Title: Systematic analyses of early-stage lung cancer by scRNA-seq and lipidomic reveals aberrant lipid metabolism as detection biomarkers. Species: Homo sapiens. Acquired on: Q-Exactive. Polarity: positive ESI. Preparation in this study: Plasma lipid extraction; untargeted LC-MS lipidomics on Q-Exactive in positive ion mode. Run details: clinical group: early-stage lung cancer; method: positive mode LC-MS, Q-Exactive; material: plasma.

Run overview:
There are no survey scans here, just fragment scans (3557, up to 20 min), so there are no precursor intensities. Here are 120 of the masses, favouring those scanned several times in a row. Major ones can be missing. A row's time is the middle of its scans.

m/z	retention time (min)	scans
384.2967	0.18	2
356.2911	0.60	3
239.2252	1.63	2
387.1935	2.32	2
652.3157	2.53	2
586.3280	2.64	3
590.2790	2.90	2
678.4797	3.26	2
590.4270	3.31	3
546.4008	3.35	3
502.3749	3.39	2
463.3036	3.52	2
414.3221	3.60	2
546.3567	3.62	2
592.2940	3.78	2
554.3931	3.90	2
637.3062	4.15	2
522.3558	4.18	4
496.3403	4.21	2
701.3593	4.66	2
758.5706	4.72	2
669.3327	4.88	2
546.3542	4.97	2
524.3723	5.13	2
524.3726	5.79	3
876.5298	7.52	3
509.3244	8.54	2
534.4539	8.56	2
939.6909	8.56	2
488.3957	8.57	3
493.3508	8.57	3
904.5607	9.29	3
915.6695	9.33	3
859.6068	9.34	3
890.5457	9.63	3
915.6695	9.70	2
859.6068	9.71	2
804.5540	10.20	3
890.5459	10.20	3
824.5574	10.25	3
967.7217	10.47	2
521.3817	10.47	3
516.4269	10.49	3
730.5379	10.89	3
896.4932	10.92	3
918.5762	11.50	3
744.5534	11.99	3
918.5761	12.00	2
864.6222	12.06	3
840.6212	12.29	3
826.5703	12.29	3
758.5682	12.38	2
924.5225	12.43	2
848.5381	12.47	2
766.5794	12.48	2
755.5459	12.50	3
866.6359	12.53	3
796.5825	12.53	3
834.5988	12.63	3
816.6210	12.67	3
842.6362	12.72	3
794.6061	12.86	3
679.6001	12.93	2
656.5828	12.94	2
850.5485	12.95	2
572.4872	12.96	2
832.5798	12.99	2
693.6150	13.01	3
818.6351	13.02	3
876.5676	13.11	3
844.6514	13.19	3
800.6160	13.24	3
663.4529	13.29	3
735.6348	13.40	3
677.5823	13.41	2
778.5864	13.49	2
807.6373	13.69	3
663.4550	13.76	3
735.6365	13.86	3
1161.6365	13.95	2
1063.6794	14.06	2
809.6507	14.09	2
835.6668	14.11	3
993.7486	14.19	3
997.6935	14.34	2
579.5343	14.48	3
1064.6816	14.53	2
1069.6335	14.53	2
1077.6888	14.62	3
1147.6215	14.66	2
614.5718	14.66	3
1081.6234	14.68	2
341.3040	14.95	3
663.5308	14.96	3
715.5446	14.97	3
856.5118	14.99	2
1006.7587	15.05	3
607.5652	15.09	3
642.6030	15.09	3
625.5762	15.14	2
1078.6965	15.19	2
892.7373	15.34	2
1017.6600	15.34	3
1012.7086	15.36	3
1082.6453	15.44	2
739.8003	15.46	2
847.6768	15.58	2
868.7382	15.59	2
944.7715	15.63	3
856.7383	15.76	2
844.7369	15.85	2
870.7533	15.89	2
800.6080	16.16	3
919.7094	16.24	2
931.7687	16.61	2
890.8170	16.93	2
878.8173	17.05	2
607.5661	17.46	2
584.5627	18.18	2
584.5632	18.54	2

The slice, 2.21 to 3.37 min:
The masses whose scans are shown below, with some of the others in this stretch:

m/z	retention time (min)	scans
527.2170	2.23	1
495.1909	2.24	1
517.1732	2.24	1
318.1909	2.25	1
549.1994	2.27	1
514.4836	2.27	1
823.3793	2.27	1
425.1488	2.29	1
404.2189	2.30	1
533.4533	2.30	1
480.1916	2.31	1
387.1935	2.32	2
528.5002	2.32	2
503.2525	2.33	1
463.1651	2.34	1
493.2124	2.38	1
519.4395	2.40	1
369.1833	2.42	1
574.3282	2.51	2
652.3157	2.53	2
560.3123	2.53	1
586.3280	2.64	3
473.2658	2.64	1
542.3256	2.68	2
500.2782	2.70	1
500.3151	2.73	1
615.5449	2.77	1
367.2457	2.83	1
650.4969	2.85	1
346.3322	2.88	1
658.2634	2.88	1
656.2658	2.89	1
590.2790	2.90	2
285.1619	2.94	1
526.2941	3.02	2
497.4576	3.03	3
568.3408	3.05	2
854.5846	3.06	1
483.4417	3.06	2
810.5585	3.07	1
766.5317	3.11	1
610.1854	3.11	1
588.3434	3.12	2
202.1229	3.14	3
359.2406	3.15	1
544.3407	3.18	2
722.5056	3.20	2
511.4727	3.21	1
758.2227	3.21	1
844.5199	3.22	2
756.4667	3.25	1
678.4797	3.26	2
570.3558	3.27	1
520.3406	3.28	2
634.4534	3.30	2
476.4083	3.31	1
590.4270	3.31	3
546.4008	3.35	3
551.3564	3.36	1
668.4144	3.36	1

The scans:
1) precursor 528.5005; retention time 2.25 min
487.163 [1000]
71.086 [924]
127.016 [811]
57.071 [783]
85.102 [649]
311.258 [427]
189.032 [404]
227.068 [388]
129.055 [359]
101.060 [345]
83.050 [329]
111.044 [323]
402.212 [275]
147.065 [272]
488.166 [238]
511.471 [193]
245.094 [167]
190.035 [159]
Best ion formula, uncertain: C32H66NO4+.
Peak formulas, by exact mass: 511.471 C32H63O4+ (NH3 lost); 147.065 C6H11O4+; 129.055 C6H9O3+; 111.044 C6H7O2+; 101.060 C5H9O2+; 85.102 C6H13+; 83.050 C5H7O+; 71.086 C5H11+; 57.071 C4H9+
Structure candidates for C32H62O4 [M+NH4]+, most likely first: 15% bis(11-methyldodecyl) hexanedioate, CC(C)CCCCCCCCCCOC(=O)CCCCC(=O)OCCCCCCCCCCC(C)C; 6% ditridecyl hexanedioate, CCCCCCCCCCCCCOC(=O)CCCCC(=O)OCCCCCCCCCCCCC; 4% bis(3-butylnonyl) hexanedioate, CCCCCCC(CCCC)CCOC(=O)CCCCC(=O)OCCC(CCCC)CCCCCC; 75% other

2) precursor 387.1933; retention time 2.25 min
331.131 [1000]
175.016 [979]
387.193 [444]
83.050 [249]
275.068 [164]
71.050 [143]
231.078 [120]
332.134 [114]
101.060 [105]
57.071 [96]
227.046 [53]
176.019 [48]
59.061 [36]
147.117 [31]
Best ion formula, uncertain: C21H27N2O5+.
Peak formulas, by exact mass: 387.193 C21H27N2O5+ precursor; 331.131 C17H19N2O5+ (C4H8 lost); 275.068 C13H11N2O5+; 231.078 C12H11N2O3+; 227.046 C12H7N2O3+; 101.060 C5H9O2+; 83.050 C5H7O+; 71.050 C4H7O+; 57.071 C4H9+

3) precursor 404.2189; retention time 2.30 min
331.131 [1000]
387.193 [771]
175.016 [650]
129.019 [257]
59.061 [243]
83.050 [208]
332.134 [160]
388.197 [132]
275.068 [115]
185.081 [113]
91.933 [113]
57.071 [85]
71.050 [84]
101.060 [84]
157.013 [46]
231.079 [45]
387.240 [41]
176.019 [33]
Reads as metal adduct ion.

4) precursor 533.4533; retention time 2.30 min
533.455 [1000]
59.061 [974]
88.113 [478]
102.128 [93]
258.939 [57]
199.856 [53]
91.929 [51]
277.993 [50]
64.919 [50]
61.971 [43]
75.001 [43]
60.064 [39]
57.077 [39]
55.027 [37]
The ion is C32H62NaO4+. Another ion of the same compound would help confirm this.

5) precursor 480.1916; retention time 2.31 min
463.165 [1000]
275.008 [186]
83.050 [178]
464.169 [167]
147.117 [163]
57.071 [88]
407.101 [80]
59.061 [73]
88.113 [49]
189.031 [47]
Best ion formula, uncertain: C20H36NO8P2+.
Peak formulas, by exact mass: 463.165 C20H33O8P2+ (NH3 lost); 407.101 C16H25O8P2+ (C4H11N lost); 275.008 C6H13O8P2+; 189.031 C7H10O4P+; 147.117 C11H15+; 83.050 C5H7O+; 57.071 C4H9+
Structure candidates for C20H32O8P2 [M+NH4]+, most likely first: 11% COP1(=O)OCC2(CO1)COP(=O)(Oc1ccc(C(C)(C)C)cc1C(C)(C)C)OC2 (in silico); 89% other

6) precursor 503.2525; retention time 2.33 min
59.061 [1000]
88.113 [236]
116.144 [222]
Fragments with one fitting formula: 116.144 C7H18N+, 88.113 C5H14N+, 59.061 C2H7N2+. No formula scored well. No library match.

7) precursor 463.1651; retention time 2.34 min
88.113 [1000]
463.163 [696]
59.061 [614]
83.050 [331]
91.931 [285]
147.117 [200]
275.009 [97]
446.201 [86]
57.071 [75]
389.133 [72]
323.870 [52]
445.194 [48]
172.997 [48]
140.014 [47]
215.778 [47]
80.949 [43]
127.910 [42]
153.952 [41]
Best ion formula, uncertain: C20H33O8P2+. A better scan would help confirm this. Much of the strong signal is not assigned to this ion.

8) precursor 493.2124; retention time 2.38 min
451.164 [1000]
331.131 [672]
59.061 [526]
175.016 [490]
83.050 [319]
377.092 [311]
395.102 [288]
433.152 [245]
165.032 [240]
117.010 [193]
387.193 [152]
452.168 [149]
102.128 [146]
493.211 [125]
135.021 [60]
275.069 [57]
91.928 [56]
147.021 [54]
Best ion formula, uncertain: C22H39O8P2+. Another ion of the same compound would help confirm this.
Peak formulas, by exact mass: 493.211 C22H39O8P2+ precursor; 451.164 C19H33O8P2+ (C3H6 lost); 395.102 C15H25O8P2+ (C7H14 lost); 377.092 C15H23O7P2+; 175.016 C6H8O4P+; 165.032 C5H10O4P+; 147.021 C5H8O3P+; 135.021 C4H8O3P+; 83.050 C5H7O+

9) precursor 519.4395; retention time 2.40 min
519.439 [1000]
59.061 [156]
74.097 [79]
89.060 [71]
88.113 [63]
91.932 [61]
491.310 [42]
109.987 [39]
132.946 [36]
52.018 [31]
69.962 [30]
The ion is C31H60NaO4+. Another ion of the same compound would help confirm this.

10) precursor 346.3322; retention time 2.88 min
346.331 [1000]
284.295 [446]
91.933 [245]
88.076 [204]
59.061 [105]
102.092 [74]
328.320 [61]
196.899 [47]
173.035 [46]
The ion is C20H44NO3+.
Peak formulas, by exact mass: 346.331 C20H44NO3+ precursor; 284.295 C18H38NO+ (C2H6O2 lost); 102.092 C5H12NO+; 88.076 C4H10NO+
Structure candidates for C20H43NO3 [M+H]+, most likely first: 53% 2-[2-(2-hydroxyethoxy)ethyl-tetradecylamino]ethanol, CCCCCCCCCCCCCCN(CCO)CCOCCO; 47% other

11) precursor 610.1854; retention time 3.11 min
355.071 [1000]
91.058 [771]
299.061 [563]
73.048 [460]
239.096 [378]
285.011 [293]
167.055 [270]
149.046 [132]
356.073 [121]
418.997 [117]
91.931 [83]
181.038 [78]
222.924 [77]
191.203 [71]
Reads as siloxane background ion.

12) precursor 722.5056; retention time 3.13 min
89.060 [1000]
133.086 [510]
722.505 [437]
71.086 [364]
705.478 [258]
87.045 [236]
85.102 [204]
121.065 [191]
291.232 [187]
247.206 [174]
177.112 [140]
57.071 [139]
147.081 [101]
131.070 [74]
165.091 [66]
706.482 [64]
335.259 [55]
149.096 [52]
[M+NH4]+ of C37H68O12; a weak lead is CCCCCCCCCc1ccc(OCCOCCOCCOCCOCCOCCOCCOCCOCCOCCOCCO)cc1 or something close to it. Class: Phenol ethers.
Peak formulas, by exact mass: 722.505 C37H72NO12+ precursor; 705.478 C37H69O12+ (NH3 lost); 335.259 C21H35O3+; 291.232 C19H31O2+; 247.206 C17H27O+; 177.112 C8H17O4+; 165.091 C10H13O2+; 149.096 C10H13O+; 147.081 C10H11O+; 133.086 C6H13O3+; 131.070 C6H11O3+; 121.065 C8H9O+; 89.060 C4H9O2+; 87.045 C4H7O2+; 85.102 C6H13+; 71.086 C5H11+; 57.071 C4H9+
Structure candidates for C37H68O12 [M+NH4]+, most likely first: 37% CCCCCCCCCc1ccc(OCCOCCOCCOCCOCCOCCOCCOCCOCCOCCOCCO)cc1; 11% CCCCCCC(C)(C)c1ccc(OCCOCCOCCOCCOCCOCCOCCOCCOCCOCCOCCO)cc1; 6% CCC(C)CCC(CC)c1ccc(OCCOCCOCCOCCOCCOCCOCCOCCOCCOCCOCCO)cc1; 46% other

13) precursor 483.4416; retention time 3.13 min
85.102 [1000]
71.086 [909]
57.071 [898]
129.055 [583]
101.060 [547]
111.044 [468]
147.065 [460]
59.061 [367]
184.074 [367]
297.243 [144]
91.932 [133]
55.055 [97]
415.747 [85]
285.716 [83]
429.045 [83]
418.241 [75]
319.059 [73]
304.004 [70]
Formula candidates: C30H59O4+ 0.78. The first would be C30H58O4 as [M+H]+. Assuming C30H59O4+: fragments: 297.243 C18H33O3+, 147.065 C6H11O4+, 129.055 C6H9O3+, 111.044 C6H7O2+, 101.060 C5H9O2+, 85.102 C6H13+, 71.086 C5H11+, 57.071 C4H9+, 55.055 C4H7+. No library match.

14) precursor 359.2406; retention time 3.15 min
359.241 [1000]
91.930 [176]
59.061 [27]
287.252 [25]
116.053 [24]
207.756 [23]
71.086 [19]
The ion is C17H36NaO6+. Another ion of the same compound would help confirm this.

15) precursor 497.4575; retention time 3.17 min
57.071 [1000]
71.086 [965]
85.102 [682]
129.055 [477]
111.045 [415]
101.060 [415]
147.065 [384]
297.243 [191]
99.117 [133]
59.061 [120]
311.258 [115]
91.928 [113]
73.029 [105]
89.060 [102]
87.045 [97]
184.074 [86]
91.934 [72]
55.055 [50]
The ion is C31H61O4+.
Peak formulas, by exact mass: 311.258 C19H35O3+; 297.243 C18H33O3+; 147.065 C6H11O4+; 129.055 C6H9O3+; 111.045 C6H7O2+; 101.060 C5H9O2+; 99.117 C7H15+; 87.045 C4H7O2+; 85.102 C6H13+; 73.029 C3H5O2+; 71.086 C5H11+; 57.071 C4H9+; 55.055 C4H7+

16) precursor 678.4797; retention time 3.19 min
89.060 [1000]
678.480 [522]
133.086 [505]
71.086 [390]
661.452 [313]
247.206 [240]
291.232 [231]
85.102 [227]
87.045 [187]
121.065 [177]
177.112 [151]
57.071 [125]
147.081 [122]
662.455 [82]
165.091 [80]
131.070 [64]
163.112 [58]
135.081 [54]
C35H68NO11+; most likely C35H64O11 as [M+NH4]+. No structure assigned.
Peak formulas, by exact mass: 678.480 C35H68NO11+ precursor; 661.452 C35H65O11+ (NH3 lost); 291.232 C19H31O2+; 247.206 C17H27O+; 177.112 C8H17O4+; 165.091 C10H13O2+; 163.112 C11H15O+; 147.081 C10H11O+; 135.081 C9H11O+; 133.086 C6H13O3+; 131.070 C6H11O3+; 121.065 C8H9O+; 89.060 C4H9O2+; 87.045 C4H7O2+; 85.102 C6H13+; 71.086 C5H11+; 57.071 C4H9+
Structure candidates for C35H64O11 [M+NH4]+, most likely first: 29% CCCCCCCCCc1ccc(OCCOCCOCCOCCOCCOCCOCCOCCOCCOCCO)cc1; 14% CCCCCCC(C)(C)c1ccc(OCCOCCOCCOCCOCCOCCOCCOCCOCCOCCO)cc1; 6% CC(C)C(C)CC(C)(C)c1ccc(OCCOCCOCCOCCOCCOCCOCCOCCOCCOCCO)cc1; 3% CC(C)CCCCCCc1ccc(OCCOCCOCCOCCOCCOCCOCCOCCOCCOCCO)cc1; 48% other

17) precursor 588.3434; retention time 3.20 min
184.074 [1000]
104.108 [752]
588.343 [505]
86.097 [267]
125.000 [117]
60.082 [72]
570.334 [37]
Fragments with one fitting formula: 104.108 C5H14NO+, 86.097 C5H12N+, 60.082 C3H10N+. Formula candidates: C35H46N3O5+ 0.28. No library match.

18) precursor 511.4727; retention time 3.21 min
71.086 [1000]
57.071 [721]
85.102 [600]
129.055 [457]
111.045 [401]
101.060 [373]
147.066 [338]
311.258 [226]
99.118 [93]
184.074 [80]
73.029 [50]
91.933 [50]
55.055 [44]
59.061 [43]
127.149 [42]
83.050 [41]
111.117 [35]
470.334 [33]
The ion is C32H63O4+.
Peak formulas, by exact mass: 311.258 C19H35O3+; 147.066 C6H11O4+; 129.055 C6H9O3+; 127.149 C9H19+; 111.045 C6H7O2+; 101.060 C5H9O2+; 99.118 C7H15+; 85.102 C6H13+; 83.050 C5H7O+; 73.029 C3H5O2+; 71.086 C5H11+; 57.071 C4H9+; 55.055 C4H7+

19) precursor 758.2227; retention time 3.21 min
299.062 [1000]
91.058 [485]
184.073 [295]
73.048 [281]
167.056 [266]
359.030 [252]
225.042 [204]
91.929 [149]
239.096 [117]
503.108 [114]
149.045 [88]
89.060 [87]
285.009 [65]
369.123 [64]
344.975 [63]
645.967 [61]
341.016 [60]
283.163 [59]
Reads as siloxane background ion.

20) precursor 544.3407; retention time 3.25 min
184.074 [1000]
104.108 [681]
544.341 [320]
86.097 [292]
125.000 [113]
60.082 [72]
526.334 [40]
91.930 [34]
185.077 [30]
Level 3: LPC 20:4 | C28H50NO7P | [M+H]+.
Peak formulas, by exact mass: 544.341 C28H51NO7P+ precursor; 184.074 C5H15NO4P+; 125.000 C2H6O4P+; 104.108 C5H14NO+; 86.097 C5H12N+; 60.082 C3H10N+

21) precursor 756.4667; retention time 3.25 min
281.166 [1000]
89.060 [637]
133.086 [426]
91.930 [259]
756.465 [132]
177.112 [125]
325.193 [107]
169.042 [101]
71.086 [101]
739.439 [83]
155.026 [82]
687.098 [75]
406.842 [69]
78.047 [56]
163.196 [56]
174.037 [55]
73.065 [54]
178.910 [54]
Fragments with one fitting formula: 89.060 C4H9O2+, 71.086 C5H11+. Formula candidates: C38H66N3O12+ 0.21. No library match.

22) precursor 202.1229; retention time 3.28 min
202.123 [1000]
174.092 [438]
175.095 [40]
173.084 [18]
Tentatively 6-ethoxy-2,4-dimethylquinoline, CCOc1ccc2nc(C)cc(C)c2c1 (C13H15NO, [M+H]+).
Peak formulas, by exact mass: 202.123 C13H16NO+ precursor; 174.092 C11H12NO+ (C2H4 lost)
Structure candidates for C13H15NO [M+H]+, most likely first: 66% 6-ethoxy-2,4-dimethylquinoline, CCOc1ccc2nc(C)cc(C)c2c1; 34% other

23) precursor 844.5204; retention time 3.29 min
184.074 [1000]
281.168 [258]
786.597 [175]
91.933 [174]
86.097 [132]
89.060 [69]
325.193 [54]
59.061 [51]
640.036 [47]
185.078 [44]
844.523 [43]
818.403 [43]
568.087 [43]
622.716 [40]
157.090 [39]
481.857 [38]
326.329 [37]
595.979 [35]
Fragments with one fitting formula: 89.060 C4H9O2+, 86.097 C5H12N+, 59.061 C2H7N2+. No formula scored well. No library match.

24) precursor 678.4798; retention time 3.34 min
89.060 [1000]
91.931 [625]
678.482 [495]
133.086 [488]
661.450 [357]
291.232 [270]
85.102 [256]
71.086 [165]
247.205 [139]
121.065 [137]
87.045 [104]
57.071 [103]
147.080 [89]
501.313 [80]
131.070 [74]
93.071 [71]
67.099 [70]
C35H68NO11+; most likely C35H64O11 as [M+NH4]+. No structure assigned.
Peak formulas, by exact mass: 678.482 C35H68NO11+ precursor; 291.232 C19H31O2+; 247.205 C17H27O+; 147.080 C10H11O+; 133.086 C6H13O3+; 131.070 C6H11O3+; 121.065 C8H9O+; 93.071 C7H9+; 89.060 C4H9O2+; 87.045 C4H7O2+; 85.102 C6H13+; 71.086 C5H11+; 57.071 C4H9+
Structure candidates for C35H64O11 [M+NH4]+, most likely first: 49% CCCCCCCCCc1ccc(OCCOCCOCCOCCOCCOCCOCCOCCOCCOCCO)cc1; 5% CCCCCCCCCc1ccccc1OCCOCCOCCOCCOCCOCCOCCOCCOCCOCCO; 3% CC(C)C(C)CC(C)(C)c1ccc(OCCOCCOCCOCCOCCOCCOCCOCCOCCOCCO)cc1; 43% other

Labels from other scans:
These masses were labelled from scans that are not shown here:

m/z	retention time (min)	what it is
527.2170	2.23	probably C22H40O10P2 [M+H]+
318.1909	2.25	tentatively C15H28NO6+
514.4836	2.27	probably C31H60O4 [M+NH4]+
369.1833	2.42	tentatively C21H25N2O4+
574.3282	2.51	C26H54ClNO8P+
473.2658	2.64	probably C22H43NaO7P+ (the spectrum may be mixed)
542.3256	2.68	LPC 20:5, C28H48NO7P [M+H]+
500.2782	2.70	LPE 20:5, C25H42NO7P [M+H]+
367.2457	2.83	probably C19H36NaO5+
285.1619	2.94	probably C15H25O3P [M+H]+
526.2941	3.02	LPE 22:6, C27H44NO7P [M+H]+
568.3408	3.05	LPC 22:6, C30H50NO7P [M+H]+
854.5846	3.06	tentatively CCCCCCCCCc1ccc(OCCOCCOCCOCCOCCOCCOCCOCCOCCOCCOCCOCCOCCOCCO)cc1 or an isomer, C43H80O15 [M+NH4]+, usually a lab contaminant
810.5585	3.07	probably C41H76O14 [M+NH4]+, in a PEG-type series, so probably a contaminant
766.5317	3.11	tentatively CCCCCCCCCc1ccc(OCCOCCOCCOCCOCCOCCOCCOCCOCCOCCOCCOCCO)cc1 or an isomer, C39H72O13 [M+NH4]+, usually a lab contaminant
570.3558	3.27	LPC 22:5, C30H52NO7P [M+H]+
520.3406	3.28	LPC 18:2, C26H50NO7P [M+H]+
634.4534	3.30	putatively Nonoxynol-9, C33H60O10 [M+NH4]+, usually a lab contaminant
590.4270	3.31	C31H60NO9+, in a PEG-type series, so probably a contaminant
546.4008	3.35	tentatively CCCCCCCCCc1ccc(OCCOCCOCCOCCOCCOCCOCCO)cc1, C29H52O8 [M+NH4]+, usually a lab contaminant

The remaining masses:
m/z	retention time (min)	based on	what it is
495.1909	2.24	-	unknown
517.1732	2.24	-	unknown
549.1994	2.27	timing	probably [M+Na]+ of the molecule that gives 527.2170 (C22H40O10P2)
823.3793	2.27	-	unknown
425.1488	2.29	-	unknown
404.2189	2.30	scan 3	probably a metal adduct ion
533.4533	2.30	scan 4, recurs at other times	probably C32H62NaO4+ (perhaps background, or a peak's tail)
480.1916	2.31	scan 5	tentatively C20H36NO8P2+
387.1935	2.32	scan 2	tentatively C21H27N2O5+
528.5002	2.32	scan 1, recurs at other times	tentatively C32H66NO4+ (perhaps background, or a peak's tail)
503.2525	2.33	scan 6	unknown
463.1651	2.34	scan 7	tentatively C20H33O8P2+ (the spectrum may be mixed)
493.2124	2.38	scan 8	tentatively C22H39O8P2+
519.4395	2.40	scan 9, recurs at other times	probably C31H60NaO4+ (perhaps background, or a peak's tail)
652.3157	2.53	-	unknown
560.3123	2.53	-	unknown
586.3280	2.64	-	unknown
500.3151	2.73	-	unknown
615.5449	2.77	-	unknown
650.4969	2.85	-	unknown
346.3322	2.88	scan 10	C20H44NO3+
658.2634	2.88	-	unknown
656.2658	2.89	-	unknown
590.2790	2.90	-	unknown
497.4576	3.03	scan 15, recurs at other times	C31H61O4+ (perhaps background, or a peak's tail)
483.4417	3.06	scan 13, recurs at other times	unknown (perhaps background, or a peak's tail)
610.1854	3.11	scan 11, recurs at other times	probably a siloxane background ion (perhaps background, or a peak's tail)
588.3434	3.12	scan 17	unknown
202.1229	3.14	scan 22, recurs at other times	tentatively 6-ethoxy-2,4-dimethylquinoline, C13H15NO [M+H]+ (perhaps background, or a peak's tail)
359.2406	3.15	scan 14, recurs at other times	probably C17H36NaO6+ (perhaps background, or a peak's tail)
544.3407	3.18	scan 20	LPC 20:4, C28H50NO7P [M+H]+
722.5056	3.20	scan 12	tentatively CCCCCCCCCc1ccc(OCCOCCOCCOCCOCCOCCOCCOCCOCCOCCOCCO)cc1 or an isomer, C37H68O12 [M+NH4]+, usually a lab contaminant
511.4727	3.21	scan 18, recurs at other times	C32H63O4+ (perhaps background, or a peak's tail)
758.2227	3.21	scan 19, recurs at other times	probably a siloxane background ion (perhaps background, or a peak's tail)
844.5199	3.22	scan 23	unknown
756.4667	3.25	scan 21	unknown
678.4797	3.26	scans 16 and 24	probably C35H64O11 [M+NH4]+, in a PEG-type series, so probably a contaminant
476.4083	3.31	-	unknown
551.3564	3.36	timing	probably [M+Na]+ of the molecule that gives 546.4008 (tentatively CCCCCCCCCc1ccc(OCCOCCOCCOCCOCCOCCOCCO)cc1), usually a lab contaminant
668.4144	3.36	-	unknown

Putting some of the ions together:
- At 2.23 min, 2 masses probably come from one molecule, C22H40O10P2: 527.2170 [M+H]+ and 549.1994 [M+Na]+.
- At 3.35 min, 2 masses probably come from one molecule, tentatively CCCCCCCCCc1ccc(OCCOCCOCCOCCOCCOCCOCCO)cc1 (C29H52O8), usually a lab contaminant: 546.4008 [M+NH4]+ and 551.3564 [M+Na]+.